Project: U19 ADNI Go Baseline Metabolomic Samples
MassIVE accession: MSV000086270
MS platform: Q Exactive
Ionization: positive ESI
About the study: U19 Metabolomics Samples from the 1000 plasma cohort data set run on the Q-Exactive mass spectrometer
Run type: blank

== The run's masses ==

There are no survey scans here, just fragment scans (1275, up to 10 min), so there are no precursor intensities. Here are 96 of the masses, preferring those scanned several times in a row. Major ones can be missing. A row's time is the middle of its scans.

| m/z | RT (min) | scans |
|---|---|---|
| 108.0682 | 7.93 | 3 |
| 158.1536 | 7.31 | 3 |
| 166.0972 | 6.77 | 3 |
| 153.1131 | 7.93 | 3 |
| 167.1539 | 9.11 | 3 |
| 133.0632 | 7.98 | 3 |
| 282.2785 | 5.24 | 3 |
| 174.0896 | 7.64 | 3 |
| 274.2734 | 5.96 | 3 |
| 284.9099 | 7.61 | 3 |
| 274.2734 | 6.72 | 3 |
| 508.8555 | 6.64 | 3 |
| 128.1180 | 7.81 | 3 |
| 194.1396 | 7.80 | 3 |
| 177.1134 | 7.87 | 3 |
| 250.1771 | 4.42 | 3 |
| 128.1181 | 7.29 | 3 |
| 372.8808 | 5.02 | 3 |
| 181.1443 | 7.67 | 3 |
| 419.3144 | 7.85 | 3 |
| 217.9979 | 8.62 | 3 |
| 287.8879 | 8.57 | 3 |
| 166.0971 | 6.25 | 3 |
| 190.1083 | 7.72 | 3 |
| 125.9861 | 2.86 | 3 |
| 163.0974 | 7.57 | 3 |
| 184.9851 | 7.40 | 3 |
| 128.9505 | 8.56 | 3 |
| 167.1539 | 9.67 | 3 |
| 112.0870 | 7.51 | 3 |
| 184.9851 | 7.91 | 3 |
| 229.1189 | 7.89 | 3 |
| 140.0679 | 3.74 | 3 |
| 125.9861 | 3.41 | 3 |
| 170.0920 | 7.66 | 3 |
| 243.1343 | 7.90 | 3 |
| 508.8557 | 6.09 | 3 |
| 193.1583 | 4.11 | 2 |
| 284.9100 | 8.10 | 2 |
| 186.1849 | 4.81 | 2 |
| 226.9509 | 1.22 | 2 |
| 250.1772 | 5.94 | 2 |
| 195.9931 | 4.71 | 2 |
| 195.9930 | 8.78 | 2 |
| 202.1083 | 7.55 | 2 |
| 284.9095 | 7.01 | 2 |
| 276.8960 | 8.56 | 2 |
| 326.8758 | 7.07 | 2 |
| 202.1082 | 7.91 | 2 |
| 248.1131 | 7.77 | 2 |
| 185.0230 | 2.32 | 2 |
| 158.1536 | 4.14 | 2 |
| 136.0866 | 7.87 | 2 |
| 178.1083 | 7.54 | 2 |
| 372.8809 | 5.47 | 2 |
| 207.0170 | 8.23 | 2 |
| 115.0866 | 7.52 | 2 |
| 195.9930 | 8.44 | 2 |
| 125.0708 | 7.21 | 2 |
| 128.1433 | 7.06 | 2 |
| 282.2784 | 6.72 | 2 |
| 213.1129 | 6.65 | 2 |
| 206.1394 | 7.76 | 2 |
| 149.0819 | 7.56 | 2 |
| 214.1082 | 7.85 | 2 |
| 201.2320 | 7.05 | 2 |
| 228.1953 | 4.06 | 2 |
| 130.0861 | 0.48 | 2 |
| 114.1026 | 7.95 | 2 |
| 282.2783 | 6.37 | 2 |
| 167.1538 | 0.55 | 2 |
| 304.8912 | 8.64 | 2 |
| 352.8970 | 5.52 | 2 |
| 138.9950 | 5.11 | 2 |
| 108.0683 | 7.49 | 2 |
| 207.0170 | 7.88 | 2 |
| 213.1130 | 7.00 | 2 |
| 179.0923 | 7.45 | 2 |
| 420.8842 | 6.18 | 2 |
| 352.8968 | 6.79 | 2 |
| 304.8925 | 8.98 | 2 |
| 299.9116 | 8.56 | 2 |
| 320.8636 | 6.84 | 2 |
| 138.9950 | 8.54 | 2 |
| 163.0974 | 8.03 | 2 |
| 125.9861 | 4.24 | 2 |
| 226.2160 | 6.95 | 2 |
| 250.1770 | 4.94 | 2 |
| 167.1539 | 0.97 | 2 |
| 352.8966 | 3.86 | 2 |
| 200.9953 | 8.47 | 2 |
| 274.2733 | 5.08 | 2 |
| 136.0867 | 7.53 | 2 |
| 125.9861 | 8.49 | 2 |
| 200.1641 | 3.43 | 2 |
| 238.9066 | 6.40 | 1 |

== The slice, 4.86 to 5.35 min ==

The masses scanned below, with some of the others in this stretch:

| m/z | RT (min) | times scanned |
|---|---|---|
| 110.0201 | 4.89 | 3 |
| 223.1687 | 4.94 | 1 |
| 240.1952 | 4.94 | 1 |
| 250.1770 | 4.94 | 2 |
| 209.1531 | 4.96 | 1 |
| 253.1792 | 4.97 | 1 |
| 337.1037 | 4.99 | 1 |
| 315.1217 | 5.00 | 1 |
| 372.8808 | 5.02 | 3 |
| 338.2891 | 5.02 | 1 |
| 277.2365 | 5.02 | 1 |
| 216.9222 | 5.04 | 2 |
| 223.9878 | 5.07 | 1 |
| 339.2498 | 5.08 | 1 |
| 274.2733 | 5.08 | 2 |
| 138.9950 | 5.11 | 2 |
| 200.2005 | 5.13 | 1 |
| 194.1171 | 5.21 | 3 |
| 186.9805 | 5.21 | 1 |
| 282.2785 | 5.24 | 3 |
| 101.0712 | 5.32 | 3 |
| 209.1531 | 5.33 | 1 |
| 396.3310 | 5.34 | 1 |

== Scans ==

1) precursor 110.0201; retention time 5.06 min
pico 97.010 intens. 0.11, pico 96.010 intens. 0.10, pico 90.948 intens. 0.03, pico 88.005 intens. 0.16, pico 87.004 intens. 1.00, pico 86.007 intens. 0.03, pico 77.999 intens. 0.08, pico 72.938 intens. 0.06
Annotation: Likely inorganic or metal-containing ion. A better scan would help confirm this. Confidence 0.89.

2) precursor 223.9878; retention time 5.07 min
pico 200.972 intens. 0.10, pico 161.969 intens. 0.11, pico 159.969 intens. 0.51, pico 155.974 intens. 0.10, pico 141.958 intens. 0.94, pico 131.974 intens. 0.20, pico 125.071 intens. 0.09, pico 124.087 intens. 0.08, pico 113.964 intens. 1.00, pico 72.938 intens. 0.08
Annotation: Likely inorganic or metal-containing ion. Confidence 0.80.

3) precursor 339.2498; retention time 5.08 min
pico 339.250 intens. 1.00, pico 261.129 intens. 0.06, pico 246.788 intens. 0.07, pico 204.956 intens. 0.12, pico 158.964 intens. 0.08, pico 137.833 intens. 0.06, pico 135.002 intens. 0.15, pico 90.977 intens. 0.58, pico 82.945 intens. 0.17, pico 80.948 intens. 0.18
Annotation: Ion formula C18H36NaO4+; adduct and structure open. A better scan would help confirm this. Much of the strong signal is not assigned to this ion.

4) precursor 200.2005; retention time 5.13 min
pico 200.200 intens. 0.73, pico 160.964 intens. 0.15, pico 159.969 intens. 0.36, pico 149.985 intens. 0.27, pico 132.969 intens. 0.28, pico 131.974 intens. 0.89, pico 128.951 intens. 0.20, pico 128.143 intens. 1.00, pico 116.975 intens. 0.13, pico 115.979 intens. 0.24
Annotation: Ion formula C12H26NO+; adduct and structure open. A better scan would help confirm this. Much of the strong signal is not assigned to this ion.

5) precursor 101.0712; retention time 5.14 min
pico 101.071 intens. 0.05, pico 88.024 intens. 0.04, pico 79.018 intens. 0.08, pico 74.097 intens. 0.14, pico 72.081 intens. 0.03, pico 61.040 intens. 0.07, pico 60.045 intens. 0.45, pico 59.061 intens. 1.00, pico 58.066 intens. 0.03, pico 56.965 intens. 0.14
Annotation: Best ion formula, uncertain: C4H9N2O+. Confidence 0.88.
Assigned peaks:
- 101.071 C4H9N2O+ precursor
- 60.045 C2H6NO+ loss of C2H3N
- 59.061 C2H7N2+ loss of C2H2O

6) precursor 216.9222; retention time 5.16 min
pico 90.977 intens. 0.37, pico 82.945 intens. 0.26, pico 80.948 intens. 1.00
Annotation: Likely salt cluster ion: C2O2ClF3Na3+. Confidence 0.97.

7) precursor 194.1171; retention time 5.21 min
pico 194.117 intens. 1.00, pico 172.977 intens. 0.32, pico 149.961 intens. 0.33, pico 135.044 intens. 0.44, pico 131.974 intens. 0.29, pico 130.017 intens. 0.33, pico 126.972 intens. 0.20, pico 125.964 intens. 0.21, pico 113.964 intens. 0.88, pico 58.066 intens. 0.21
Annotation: Ion formula C11H16NO2+; adduct and structure open. A better scan would help confirm this. Much of the strong signal is not assigned to this ion.

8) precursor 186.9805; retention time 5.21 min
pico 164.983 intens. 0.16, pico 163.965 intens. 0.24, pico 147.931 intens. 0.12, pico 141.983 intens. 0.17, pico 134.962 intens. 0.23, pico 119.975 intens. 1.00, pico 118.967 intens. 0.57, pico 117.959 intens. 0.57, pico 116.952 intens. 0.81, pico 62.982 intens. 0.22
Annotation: Likely inorganic or metal-containing ion. Confidence 0.80.

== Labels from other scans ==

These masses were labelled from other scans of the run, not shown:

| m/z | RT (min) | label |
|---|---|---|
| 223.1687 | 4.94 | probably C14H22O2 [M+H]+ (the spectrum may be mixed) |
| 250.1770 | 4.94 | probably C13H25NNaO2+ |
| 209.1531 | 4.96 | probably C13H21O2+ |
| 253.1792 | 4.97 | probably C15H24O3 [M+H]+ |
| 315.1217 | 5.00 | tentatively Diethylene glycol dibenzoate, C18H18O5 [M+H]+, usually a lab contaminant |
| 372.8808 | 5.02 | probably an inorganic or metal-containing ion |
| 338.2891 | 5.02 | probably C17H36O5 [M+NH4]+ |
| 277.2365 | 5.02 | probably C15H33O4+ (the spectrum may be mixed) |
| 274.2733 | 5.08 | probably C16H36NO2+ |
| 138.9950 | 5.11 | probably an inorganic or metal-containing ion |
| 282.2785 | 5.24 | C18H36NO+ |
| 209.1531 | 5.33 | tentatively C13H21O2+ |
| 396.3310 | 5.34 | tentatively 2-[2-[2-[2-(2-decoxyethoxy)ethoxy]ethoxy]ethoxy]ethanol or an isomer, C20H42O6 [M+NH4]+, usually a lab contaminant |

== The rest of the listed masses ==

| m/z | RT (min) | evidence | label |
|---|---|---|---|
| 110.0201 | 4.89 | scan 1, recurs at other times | probably an inorganic or metal-containing ion (perhaps background, or a peak's tail) |
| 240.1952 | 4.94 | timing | probably [M+NH4]+ of the molecule that gives 223.1687 (C14H22O2) |
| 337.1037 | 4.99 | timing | probably [M+Na]+ of the molecule that gives 315.1217 (tentatively Diethylene glycol dibenzoate), usually a lab contaminant |
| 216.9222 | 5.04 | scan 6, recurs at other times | probably a salt cluster ion (perhaps background, or a peak's tail) |
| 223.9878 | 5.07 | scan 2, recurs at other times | probably an inorganic or metal-containing ion (perhaps background, or a peak's tail) |
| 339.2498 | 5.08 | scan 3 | probably C18H36NaO4+ (the spectrum may be mixed) |
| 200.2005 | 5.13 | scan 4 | probably C12H26NO+ (the spectrum may be mixed) |
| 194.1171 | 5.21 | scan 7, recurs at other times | probably C11H16NO2+ (the spectrum may be mixed) (perhaps background, or a peak's tail) |
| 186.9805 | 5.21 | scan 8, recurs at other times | probably an inorganic or metal-containing ion (perhaps background, or a peak's tail) |
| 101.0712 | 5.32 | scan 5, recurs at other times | tentatively C4H9N2O+ (perhaps background, or a peak's tail) |

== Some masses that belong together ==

- At 4.94 min, 2 masses probably come from one molecule, C14H22O2: 223.1687 [M+H]+ and 240.1952 [M+NH4]+.
- At 5.00 min, 2 masses probably come from one molecule, tentatively Diethylene glycol dibenzoate (C18H18O5), usually a lab contaminant: 315.1217 [M+H]+ and 337.1037 [M+Na]+.